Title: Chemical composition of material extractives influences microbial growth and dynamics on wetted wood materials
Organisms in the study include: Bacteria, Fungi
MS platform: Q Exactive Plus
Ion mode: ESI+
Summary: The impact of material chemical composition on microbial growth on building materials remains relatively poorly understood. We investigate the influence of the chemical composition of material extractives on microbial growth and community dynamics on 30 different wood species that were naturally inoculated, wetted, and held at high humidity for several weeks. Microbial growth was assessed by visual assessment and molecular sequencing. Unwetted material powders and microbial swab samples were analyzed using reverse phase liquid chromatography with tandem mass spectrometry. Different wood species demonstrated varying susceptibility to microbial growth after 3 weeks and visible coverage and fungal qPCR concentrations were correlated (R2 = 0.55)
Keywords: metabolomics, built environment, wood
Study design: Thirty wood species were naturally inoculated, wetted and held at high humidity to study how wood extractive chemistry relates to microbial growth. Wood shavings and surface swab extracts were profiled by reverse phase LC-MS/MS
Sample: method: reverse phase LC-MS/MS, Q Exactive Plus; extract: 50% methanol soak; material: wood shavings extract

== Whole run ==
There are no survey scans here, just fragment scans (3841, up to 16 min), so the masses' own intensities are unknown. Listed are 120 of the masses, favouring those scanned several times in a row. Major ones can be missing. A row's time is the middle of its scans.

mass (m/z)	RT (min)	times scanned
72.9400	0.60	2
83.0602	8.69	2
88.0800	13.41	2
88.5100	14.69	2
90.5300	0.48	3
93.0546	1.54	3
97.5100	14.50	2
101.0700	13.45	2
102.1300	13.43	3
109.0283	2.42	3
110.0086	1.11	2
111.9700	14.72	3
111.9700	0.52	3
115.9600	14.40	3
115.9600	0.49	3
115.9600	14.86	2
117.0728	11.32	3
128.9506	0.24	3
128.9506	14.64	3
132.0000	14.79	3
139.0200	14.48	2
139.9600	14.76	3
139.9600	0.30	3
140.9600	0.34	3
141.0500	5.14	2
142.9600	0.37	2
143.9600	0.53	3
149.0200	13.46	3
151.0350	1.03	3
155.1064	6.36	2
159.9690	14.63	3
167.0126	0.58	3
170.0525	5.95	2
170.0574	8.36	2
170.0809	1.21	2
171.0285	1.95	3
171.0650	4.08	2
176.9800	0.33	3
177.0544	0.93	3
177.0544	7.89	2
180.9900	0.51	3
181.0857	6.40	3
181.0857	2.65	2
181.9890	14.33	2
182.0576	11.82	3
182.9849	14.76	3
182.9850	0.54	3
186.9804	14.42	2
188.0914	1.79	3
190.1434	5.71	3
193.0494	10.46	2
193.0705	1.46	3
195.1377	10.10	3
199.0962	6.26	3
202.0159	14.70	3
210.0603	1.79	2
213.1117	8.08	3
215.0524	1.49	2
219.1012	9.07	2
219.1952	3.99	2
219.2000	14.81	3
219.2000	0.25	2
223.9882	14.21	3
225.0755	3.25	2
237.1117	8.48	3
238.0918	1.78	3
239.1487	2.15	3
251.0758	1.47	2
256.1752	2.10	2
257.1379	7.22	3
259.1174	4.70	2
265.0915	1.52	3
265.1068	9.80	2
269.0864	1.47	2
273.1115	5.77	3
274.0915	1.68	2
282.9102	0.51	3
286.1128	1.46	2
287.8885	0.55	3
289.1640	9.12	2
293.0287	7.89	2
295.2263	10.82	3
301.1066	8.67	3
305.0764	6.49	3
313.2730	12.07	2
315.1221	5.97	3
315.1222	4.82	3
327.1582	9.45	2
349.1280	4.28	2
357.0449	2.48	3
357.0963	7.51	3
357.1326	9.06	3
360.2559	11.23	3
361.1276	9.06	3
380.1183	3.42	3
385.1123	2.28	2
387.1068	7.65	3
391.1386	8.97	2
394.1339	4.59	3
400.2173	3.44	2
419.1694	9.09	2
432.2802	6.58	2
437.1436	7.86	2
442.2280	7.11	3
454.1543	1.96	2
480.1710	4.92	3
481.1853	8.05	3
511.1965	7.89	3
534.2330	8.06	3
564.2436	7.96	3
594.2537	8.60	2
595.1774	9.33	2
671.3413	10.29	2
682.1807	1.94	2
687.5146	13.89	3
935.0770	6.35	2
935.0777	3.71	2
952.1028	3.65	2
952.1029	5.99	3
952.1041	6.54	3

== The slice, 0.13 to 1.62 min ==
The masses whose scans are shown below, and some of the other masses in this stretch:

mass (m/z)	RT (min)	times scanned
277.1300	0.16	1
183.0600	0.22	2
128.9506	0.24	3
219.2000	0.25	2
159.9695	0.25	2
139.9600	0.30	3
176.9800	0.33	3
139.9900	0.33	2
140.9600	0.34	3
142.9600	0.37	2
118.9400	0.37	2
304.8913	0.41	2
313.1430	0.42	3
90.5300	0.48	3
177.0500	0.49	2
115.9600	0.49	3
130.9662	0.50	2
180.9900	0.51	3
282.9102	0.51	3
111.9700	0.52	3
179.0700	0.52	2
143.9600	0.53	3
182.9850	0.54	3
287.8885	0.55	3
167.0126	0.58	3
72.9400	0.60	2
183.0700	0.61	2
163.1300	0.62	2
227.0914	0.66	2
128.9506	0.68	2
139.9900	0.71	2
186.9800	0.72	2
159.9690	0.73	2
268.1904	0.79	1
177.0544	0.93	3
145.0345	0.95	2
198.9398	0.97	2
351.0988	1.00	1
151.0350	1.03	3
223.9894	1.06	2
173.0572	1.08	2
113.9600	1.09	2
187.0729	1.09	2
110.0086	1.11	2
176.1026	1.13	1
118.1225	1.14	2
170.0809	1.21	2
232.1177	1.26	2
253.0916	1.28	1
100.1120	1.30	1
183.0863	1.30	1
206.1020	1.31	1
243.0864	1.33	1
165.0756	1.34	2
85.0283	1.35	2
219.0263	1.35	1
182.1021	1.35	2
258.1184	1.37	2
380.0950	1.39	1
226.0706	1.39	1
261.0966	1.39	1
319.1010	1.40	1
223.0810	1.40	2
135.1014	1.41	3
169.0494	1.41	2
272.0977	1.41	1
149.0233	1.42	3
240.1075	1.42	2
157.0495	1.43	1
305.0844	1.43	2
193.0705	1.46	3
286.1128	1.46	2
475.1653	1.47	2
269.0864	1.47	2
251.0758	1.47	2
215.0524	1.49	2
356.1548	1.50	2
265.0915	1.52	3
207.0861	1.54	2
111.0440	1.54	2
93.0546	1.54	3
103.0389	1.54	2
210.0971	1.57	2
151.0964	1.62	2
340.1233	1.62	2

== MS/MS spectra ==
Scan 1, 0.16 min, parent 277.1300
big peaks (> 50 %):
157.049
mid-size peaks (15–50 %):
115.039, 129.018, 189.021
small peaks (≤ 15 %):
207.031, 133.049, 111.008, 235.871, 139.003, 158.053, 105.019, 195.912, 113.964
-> [M+H]+ of C12H20O7: Triethyl citrate, CCOC(=O)CC(O)(CC(=O)OCC)C(=O)OCC. Confidence 0.91. Likely class: Carboxylic acids and derivatives.
Chance of each structure for C12H20O7 [M+H]+: Triethyl citrate, CCOC(=O)CC(O)(CC(=O)OCC)C(=O)OCC 0.91 | not listed 0.09
Peak assignments: 111.008 C5H3O3+ | 115.039 C5H7O3+ | 129.018 C5H5O4+ | 133.049 C5H9O4+ | 157.049 C7H9O4+

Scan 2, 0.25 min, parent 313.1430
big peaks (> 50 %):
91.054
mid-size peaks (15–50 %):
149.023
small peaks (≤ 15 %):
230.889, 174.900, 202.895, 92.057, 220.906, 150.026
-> [M+H]+ of C19H20O4: Benzyl butyl phthalate, CCCCOC(=O)c1ccccc1C(=O)OCc1ccccc1, or an isomer much like it. Confidence 0.97. Likely class: Benzene and substituted derivatives.
Chance of each structure for C19H20O4 [M+H]+: Benzyl butyl phthalate, CCCCOC(=O)c1ccccc1C(=O)OCc1ccccc1 0.47 | not listed 0.53
Peak assignments: 91.054 C7H7+ | 149.023 C8H5O3+

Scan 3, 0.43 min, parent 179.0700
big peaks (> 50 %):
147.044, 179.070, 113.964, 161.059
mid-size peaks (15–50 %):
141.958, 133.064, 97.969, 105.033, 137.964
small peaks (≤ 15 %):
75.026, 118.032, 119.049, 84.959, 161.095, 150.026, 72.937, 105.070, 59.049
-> Composition C10H11O3+; not identified further. Confidence 1.00.
Chance of each structure for C10H10O3 [M+H]+: 3-(3-hydroxy-4-methoxyphenyl)prop-2-enal, COc1ccc(C=CC=O)cc1O 0.06 | Coniferyl aldehyde, COc1cc(C=CC=O)ccc1O 0.04 | not listed 0.90
Peak assignments: 59.049 C3H7O+ | 105.033 C7H5O+ (C3H6O2 lost) | 105.070 C8H9+ (C2H2O3 lost) | 119.049 C8H7O+ (C2H4O2 lost) | 133.064 C9H9O+ (CH2O2 lost) | 147.044 C9H7O2+ (CH4O lost) | 161.059 C10H9O2+ (H2O lost) | 179.070 C10H11O3+ (precursor)

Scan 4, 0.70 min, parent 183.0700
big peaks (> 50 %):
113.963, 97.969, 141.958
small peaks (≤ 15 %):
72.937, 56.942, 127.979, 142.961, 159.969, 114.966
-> Reads as iron adduct ion (FeC8H17N+). Confidence 0.60.

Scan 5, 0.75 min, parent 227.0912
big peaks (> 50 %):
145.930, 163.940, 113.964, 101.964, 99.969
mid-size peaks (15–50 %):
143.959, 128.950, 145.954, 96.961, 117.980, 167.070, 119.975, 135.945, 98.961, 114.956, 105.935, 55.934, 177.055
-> C11H15O5+; most likely C11H14O5 as [M+H]+. No structure assigned. Much of the strong signal is not assigned to this ion.

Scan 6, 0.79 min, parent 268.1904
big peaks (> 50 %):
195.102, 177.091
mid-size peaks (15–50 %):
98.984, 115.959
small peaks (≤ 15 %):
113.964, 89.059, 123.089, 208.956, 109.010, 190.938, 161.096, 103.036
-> Composition C15H26NO3+; not identified further. Much of the strong signal is not assigned to this ion.

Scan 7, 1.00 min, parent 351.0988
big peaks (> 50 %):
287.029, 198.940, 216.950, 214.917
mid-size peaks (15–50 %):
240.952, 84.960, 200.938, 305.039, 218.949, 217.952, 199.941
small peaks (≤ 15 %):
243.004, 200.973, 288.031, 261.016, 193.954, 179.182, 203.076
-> Best ion formula, uncertain: C19H20KO4+. This ion alone may not settle the call. Much of the strong signal is not assigned to this ion.

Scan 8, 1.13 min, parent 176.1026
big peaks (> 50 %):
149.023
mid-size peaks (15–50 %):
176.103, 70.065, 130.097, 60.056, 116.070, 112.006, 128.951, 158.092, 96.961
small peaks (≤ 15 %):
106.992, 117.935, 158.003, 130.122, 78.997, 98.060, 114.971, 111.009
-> C6H14N3O3+; most likely C6H13N3O3 as [M+H]+. No structure assigned.

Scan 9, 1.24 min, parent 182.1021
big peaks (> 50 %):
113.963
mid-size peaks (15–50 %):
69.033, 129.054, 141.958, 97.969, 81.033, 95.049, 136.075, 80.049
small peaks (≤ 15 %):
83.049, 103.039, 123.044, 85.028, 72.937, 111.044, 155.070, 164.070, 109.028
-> C6H16NO5+; most likely C6H12O5 as [M+NH4]+. No structure assigned.

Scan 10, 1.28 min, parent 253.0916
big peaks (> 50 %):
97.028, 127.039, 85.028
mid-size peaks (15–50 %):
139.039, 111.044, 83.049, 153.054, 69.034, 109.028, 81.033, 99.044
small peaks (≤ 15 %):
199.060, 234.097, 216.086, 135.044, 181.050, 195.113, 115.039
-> C9H17O8+; most likely C9H16O8 as [M+H]+. No structure assigned. Confidence 0.95.
Peak assignments: 69.034 C4H5O+ | 81.033 C5H5O+ | 83.049 C5H7O+ | 85.028 C4H5O2+ | 97.028 C5H5O2+ | 99.044 C5H7O2+ | 109.028 C6H5O2+ | 111.044 C6H7O2+ | 115.039 C5H7O3+ | 127.039 C6H7O3+ | 135.044 C8H7O2+ | 139.039 C7H7O3+ | 153.054 C8H9O3+ | 181.050 C9H9O4+ | 199.060 C9H11O5+ (3 H2O lost)

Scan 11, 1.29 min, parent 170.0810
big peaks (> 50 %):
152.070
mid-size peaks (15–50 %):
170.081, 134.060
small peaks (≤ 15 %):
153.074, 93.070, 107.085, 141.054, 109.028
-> Composition C8H12NO3+; not identified further. Confidence 1.00. Likely class: Pyridines and derivatives.
Peak assignments: 134.060 C8H8NO+ (2 H2O lost) | 152.070 C8H10NO2+ (H2O lost) | 170.081 C8H12NO3+ (precursor)

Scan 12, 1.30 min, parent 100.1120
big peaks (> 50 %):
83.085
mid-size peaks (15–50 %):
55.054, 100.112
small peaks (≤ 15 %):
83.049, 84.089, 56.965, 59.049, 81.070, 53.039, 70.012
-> Composition C6H14N+; not identified further. Confidence 1.00. Likely class: Organonitrogen compounds.
Peak assignments: 55.054 C4H7+ (C2H7N lost) | 83.085 C6H11+ (NH3 lost) | 100.112 C6H14N+ (precursor)

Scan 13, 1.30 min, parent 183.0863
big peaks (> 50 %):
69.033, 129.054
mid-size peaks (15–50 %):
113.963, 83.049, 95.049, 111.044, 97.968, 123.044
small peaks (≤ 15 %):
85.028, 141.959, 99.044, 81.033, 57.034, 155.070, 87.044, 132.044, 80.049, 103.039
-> Likely Mannitol, OCC(O)C(O)C(O)C(O)CO or a close isomer (C6H14O6, [M+H]+). Confidence 0.86.
Peak assignments: 57.034 C3H5O+ | 69.033 C4H5O+ | 81.033 C5H5O+ | 83.049 C5H7O+ | 85.028 C4H5O2+ | 87.044 C4H7O2+ | 99.044 C5H7O2+ | 103.039 C4H7O3+ | 111.044 C6H7O2+ | 129.054 C6H9O3+ (3 H2O lost)

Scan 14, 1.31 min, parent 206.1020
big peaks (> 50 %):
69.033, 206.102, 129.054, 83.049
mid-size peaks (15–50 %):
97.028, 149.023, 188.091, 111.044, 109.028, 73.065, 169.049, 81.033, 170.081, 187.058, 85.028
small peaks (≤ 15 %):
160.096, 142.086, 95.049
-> Composition C8H16NO5+; not identified further. Confidence 0.97.
Peak assignments: 69.033 C4H5O+ | 73.065 C4H9O+ | 81.033 C5H5O+ | 83.049 C5H7O+ | 85.028 C4H5O2+ | 95.049 C6H7O+ | 97.028 C5H5O2+ | 109.028 C6H5O2+ | 111.044 C6H7O2+ | 129.054 C6H9O3+ (C2H7NO2 lost) | 142.086 C7H12NO2+ (CH2O2 + H2O lost) | 160.096 C7H14NO3+ (CH2O2 lost) | 170.081 C8H12NO3+ (2 H2O lost) | 188.091 C8H14NO4+ (H2O lost) | 206.102 C8H16NO5+ (precursor)

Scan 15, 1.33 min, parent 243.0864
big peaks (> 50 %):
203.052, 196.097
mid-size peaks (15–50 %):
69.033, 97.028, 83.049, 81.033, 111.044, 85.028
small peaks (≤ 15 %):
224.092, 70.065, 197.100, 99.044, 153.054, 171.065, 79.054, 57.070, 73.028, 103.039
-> Neutral losses: C5H8O4 to 111.044, C6H10O4 to 97.028, C6H10O5 to 81.033. By mass alone: 97.028 C5H5O2+, 85.028 C4H5O2+, 70.065 C4H8N+.

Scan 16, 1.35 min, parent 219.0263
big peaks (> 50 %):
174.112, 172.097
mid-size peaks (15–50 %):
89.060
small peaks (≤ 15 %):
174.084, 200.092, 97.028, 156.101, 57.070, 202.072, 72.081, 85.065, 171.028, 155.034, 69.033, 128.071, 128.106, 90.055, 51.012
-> By mass alone: 90.055 C3H8NO2+.

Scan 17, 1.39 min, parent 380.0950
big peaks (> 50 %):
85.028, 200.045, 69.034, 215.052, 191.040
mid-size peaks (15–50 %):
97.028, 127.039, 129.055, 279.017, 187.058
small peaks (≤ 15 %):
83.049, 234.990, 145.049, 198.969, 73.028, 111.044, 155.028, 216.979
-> By mass alone: 129.055 C6H9O3+, 127.039 C6H7O3+, 97.028 C5H5O2+, 85.028 C4H5O2+, 73.028 C3H5O2+, 69.034 C4H5O+.

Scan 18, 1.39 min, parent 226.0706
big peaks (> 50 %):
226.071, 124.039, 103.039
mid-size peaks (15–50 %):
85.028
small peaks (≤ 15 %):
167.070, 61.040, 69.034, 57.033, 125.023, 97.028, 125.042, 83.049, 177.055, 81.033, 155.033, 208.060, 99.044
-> Composition C10H12NO5+; not identified further. Confidence 0.99.
Chance of each structure for C10H12NO5 [M]+: O=C(O)CC(O)C[n+]1cccc(C(=O)O)c1 (in silico) 0.09 | O=C(O)c1ccc[n+](CCC(O)C(=O)O)c1 (in silico) 0.07 | not listed 0.84
Peak assignments: 57.033 C3H5O+ | 69.034 C4H5O+ | 81.033 C5H5O+ | 83.049 C5H7O+ | 85.028 C4H5O2+ | 97.028 C5H5O2+ | 103.039 C4H7O3+ | 124.039 C6H6NO2+ | 125.023 C6H5O3+ | 167.070 C9H11O3+ (CHNO2 lost) | 226.071 C10H12NO5+ (precursor)

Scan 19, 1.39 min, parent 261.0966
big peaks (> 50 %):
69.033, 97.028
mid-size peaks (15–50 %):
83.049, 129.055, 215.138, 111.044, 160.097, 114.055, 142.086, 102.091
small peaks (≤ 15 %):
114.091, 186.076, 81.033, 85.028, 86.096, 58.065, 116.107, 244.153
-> Composition C11H17O7+; not identified further. Confidence 0.94.
Peak assignments: 69.033 C4H5O+ | 81.033 C5H5O+ | 83.049 C5H7O+ | 85.028 C4H5O2+ | 97.028 C5H5O2+ | 111.044 C6H7O2+ | 129.055 C6H9O3+

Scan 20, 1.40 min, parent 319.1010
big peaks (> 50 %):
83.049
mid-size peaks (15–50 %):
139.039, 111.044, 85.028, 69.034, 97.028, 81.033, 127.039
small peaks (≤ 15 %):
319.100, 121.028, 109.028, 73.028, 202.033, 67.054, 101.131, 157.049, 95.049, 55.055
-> Composition C13H19O9+; not identified further. Confidence 0.99.
Peak assignments: 55.055 C4H7+ | 67.054 C5H7+ | 69.034 C4H5O+ | 73.028 C3H5O2+ | 81.033 C5H5O+ | 83.049 C5H7O+ | 85.028 C4H5O2+ | 95.049 C6H7O+ | 97.028 C5H5O2+ | 109.028 C6H5O2+ | 111.044 C6H7O2+ | 121.028 C7H5O2+ | 127.039 C6H7O3+ | 139.039 C7H7O3+ | 157.049 C7H9O4+ | 319.100 C13H19O9+ (precursor)

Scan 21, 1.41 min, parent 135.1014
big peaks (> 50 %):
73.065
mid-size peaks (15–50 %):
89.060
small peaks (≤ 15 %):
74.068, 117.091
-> Composition C6H15O3+; not identified further. Confidence 1.00. Likely class: Organooxygen compounds.
Peak assignments: 73.065 C4H9O+ (C2H6O2 lost) | 89.060 C4H9O2+ (C2H6O lost)

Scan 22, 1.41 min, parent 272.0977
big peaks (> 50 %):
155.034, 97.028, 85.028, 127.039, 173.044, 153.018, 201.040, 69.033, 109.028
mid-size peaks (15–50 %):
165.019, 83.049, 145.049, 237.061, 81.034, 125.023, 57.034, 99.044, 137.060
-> Composition C8H18NO9+; not identified further. Confidence 1.00.
Peak assignments: 57.034 C3H5O+ | 69.033 C4H5O+ | 81.034 C5H5O+ | 83.049 C5H7O+ | 85.028 C4H5O2+ | 97.028 C5H5O2+ | 99.044 C5H7O2+ | 109.028 C6H5O2+ | 125.023 C6H5O3+ | 127.039 C6H7O3+ | 145.049 C6H9O4+ | 153.018 C7H5O4+ | 155.034 C7H7O4+ | 173.044 C7H9O5+ | 201.040 C8H9O6+ | 237.061 C8H13O8+ (H2O + NH3 lost)

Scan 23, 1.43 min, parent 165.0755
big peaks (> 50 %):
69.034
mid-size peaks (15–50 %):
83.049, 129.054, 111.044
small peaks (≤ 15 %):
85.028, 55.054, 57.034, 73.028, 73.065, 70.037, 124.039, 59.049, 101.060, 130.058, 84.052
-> Comes out with scan 13, and the two masses fit one molecule, C6H14O6, as [M+H]+ there and [M+H-H2O]+ here. So this ion is probably C6H13O5+.
Peak assignments: 55.054 C4H7+ | 57.034 C3H5O+ | 69.034 C4H5O+ | 73.028 C3H5O2+ (C3H8O3 lost) | 73.065 C4H9O+ (C2H4O4 lost) | 83.049 C5H7O+ | 85.028 C4H5O2+ | 111.044 C6H7O2+ (3 H2O lost) | 129.054 C6H9O3+ (2 H2O lost)

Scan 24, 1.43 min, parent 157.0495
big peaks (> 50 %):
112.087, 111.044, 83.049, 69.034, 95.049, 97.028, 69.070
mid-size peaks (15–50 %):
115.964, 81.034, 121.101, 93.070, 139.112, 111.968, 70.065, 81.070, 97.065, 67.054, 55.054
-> Neutral losses: CH2O2 to 111.044, C2H4O2 to 97.028, C2H2O3 to 83.049. By mass alone: 97.028 C5H5O2+, 81.070 C6H9+, 81.034 C5H5O+, 69.070 C5H9+, 69.034 C4H5O+, 67.054 C5H7+, 55.054 C4H7+.

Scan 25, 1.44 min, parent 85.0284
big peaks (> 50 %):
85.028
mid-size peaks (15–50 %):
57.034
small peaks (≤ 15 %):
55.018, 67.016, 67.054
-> Composition C4H5O2+; not identified further. Possibly formed in the source. Confidence 1.00.
Peak assignments: 55.018 C3H3O+ (CH2O lost) | 57.034 C3H5O+ (CO lost) | 85.028 C4H5O2+ (precursor)

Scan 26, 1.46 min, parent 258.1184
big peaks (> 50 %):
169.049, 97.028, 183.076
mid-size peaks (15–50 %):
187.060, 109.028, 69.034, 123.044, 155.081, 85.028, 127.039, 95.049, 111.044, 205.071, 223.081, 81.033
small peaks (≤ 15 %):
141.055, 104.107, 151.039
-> C8H20NO8+; most likely C8H16O8 as [M+NH4]+. No structure assigned. Confidence 0.94.
Peak assignments: 69.034 C4H5O+ | 81.033 C5H5O+ | 85.028 C4H5O2+ | 95.049 C6H7O+ | 97.028 C5H5O2+ | 109.028 C6H5O2+ | 111.044 C6H7O2+ | 123.044 C7H7O2+ | 127.039 C6H7O3+ | 141.055 C7H9O3+ | 169.049 C8H9O4+ | 187.060 C8H11O5+ | 205.071 C8H13O6+ (2 H2O + NH3 lost) | 223.081 C8H15O7+ (H2O + NH3 lost)

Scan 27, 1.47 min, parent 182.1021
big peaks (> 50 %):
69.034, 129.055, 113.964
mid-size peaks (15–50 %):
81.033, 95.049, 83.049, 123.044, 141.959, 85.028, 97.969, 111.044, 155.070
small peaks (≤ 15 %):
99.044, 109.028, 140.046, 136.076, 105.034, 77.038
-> C6H16NO5+; most likely C6H12O5 as [M+NH4]+. No structure assigned. Confidence 0.97.
Chance of each structure for C6H12O5 [M+NH4]+: 1,5-anhydro-glucitol, OCC1OCC(O)C(O)C1O 0.09 | Arabino-2-deoxyhexose, OCC1OC(O)CC(O)C1O 0.05 | not listed 0.86
Peak assignments: 69.034 C4H5O+ | 81.033 C5H5O+ | 83.049 C5H7O+ | 85.028 C4H5O2+ | 99.044 C5H7O2+ | 111.044 C6H7O2+ | 129.055 C6H9O3+ (2 H2O + NH3 lost)

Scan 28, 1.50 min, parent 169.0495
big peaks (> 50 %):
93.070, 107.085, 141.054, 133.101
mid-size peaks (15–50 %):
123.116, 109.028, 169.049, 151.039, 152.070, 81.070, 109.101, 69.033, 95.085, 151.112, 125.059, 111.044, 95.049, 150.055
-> C8H9O4+; most likely C8H8O4 as [M+H]+. No structure assigned. Confidence 0.95.
Chance of each structure for C8H8O4 [M+H]+: 2,6-Dimethoxyquinone, COC1=CC(=O)C=C(OC)C1=O 0.16 | 2,5-Dimethoxy-1,4-benzoquinone, COC1=CC(=O)C(OC)=CC1=O 0.10 | 4,5-dimethoxycyclohexa-3,5-diene-1,2-dione, COC1=CC(=O)C(=O)C=C1OC 0.04 | 3,5-dimethoxycyclohexa-3,5-diene-1,2-dione, COC1=CC(=O)C(=O)C(OC)=C1 0.04 | not listed 0.66
Peak assignments: 69.033 C4H5O+ | 81.070 C6H9+ (C2O4 lost) | 95.049 C6H7O+ (C2H2O3 lost) | 109.028 C6H5O2+ (C2H4O2 lost) | 111.044 C6H7O2+ (C2H2O2 lost) | 125.059 C7H9O2+ (CO2 lost) | 141.054 C7H9O3+ (CO lost) | 151.039 C8H7O3+ (H2O lost) | 169.049 C8H9O4+ (precursor)

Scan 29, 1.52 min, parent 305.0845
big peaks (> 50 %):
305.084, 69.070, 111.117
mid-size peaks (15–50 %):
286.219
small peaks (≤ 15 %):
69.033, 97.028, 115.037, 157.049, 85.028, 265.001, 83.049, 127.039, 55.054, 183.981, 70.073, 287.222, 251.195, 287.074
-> Ranked ion formulas (unconfirmed): C12H17O9+, score 0.56; C10H18NaO9+, score 0.23; C16H17O4S+, score 0.21. If right, neutral C12H16O9, [M+H]+. Assuming C12H17O9+: assigned product ions: 157.049 C7H9O4+, 127.039 C6H7O3+, 111.117 C8H15+, 97.028 C5H5O2+, 85.028 C4H5O2+, 83.049 C5H7O+, 69.070 C5H9+, 69.033 C4H5O+, 55.054 C4H7+.

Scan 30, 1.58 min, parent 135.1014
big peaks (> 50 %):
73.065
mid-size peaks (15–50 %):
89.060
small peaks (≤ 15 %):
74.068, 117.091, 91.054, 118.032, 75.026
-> Composition C6H15O3+; not identified further. Confidence 1.00. Likely class: Organooxygen compounds. Possibly formed in the source.
Peak assignments: 73.065 C4H9O+ (C2H6O2 lost) | 89.060 C4H9O2+ (C2H6O lost)

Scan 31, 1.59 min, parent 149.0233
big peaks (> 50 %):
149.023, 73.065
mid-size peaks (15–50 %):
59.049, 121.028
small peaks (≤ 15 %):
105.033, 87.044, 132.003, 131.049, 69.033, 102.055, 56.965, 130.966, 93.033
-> Composition C8H5O3+; not identified further. A better scan would help confirm this.

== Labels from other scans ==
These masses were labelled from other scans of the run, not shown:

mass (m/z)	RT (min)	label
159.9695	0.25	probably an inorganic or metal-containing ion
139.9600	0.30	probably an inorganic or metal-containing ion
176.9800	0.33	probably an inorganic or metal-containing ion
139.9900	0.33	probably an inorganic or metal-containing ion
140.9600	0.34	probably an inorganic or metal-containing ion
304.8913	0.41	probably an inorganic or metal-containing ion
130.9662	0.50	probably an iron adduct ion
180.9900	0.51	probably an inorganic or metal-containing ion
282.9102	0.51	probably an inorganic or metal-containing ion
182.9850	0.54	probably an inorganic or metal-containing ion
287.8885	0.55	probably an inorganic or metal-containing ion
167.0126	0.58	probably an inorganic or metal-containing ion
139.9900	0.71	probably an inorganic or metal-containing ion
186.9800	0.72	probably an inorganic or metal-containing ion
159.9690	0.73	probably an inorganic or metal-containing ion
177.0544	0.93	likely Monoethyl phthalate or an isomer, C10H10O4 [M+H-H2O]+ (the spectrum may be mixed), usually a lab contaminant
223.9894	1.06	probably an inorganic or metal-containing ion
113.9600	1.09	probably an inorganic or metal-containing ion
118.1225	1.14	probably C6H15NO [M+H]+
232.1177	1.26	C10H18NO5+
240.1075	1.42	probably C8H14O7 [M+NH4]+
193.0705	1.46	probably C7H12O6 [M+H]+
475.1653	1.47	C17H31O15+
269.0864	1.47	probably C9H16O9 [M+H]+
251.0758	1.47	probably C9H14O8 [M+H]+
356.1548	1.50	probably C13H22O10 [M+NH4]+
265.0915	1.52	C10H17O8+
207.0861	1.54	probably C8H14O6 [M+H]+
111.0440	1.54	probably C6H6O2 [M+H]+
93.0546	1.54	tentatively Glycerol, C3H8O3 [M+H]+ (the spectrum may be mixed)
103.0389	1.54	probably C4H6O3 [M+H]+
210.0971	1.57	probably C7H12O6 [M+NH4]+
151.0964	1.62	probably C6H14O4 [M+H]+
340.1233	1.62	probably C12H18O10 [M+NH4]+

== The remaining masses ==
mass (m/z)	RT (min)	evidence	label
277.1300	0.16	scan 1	Triethyl citrate, C12H20O7 [M+H]+, usually a lab contaminant
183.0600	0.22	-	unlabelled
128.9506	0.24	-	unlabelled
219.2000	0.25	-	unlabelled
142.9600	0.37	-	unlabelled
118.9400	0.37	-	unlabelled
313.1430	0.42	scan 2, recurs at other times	Benzyl butyl phthalate or an isomer, C19H20O4 [M+H]+, usually a lab contaminant (perhaps background, or a peak's tail)
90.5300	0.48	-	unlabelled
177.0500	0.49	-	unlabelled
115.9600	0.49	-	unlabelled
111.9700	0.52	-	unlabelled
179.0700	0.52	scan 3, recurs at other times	C10H11O3+ (perhaps background, or a peak's tail)
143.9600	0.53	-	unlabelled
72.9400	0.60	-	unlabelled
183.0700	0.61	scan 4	probably an iron adduct ion
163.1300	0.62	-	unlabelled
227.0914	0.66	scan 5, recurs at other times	probably C11H14O5 [M+H]+ (the spectrum may be mixed) (perhaps background, or a peak's tail)
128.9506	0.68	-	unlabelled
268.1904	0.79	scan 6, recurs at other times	probably C15H26NO3+ (the spectrum may be mixed) (perhaps background, or a peak's tail)
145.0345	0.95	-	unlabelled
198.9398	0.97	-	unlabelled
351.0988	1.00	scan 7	tentatively C19H20KO4+ (the spectrum may be mixed)
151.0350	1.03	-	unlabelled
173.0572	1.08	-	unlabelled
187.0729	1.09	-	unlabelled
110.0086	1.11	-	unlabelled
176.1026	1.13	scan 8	probably C6H13N3O3 [M+H]+
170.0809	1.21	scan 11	C8H12NO3+
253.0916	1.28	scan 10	probably C9H16O8 [M+H]+
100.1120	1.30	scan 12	C6H14N+
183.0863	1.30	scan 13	likely Mannitol or an isomer, C6H14O6 [M+H]+
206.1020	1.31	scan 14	C8H16NO5+
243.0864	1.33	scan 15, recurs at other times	unlabelled (perhaps background, or a peak's tail)
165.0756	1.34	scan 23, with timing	probably [M+H-H2O]+ of the molecule that gives 183.0863 (likely Mannitol or an isomer)
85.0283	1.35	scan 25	C4H5O2+
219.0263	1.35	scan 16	unlabelled
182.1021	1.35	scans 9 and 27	probably C6H12O5 [M+NH4]+
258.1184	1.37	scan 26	probably C8H16O8 [M+NH4]+
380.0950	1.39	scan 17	unlabelled
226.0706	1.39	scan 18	C10H12NO5+
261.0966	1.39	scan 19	C11H17O7+
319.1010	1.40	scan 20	C13H19O9+
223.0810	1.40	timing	probably [M+H-H2O]+ of the molecule that gives 258.1184 (C8H16O8)
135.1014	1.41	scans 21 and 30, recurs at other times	C6H15O3+ (perhaps background, or a peak's tail)
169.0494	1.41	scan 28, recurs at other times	probably C8H8O4 [M+H]+ (perhaps background, or a peak's tail)
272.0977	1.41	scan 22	C8H18NO9+
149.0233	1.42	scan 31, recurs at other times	probably C8H5O3+ (perhaps background, or a peak's tail)
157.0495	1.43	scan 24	unlabelled
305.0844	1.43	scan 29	unlabelled
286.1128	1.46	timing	probably [M+NH4]+ of the molecule that gives 269.0864 (C9H16O9)
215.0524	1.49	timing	probably [M+Na]+ of the molecule that gives 193.0705 (C7H12O6)

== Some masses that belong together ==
- At 1.30 min, 2 masses probably come from one molecule, likely Mannitol or an isomer (C6H14O6): 183.0863 [M+H]+ and 165.0756 [M+H-H2O]+.
- At 1.37 min, 2 masses probably come from one molecule, C8H16O8: 258.1184 [M+NH4]+ and 223.0810 [M+H-H2O]+.
- At 1.46 min, 2 masses probably come from one molecule, C7H12O6: 193.0705 [M+H]+ and 215.0524 [M+Na]+.
- At 1.47 min, 2 masses probably come from one molecule, C9H16O9: 269.0864 [M+H]+ and 286.1128 [M+NH4]+.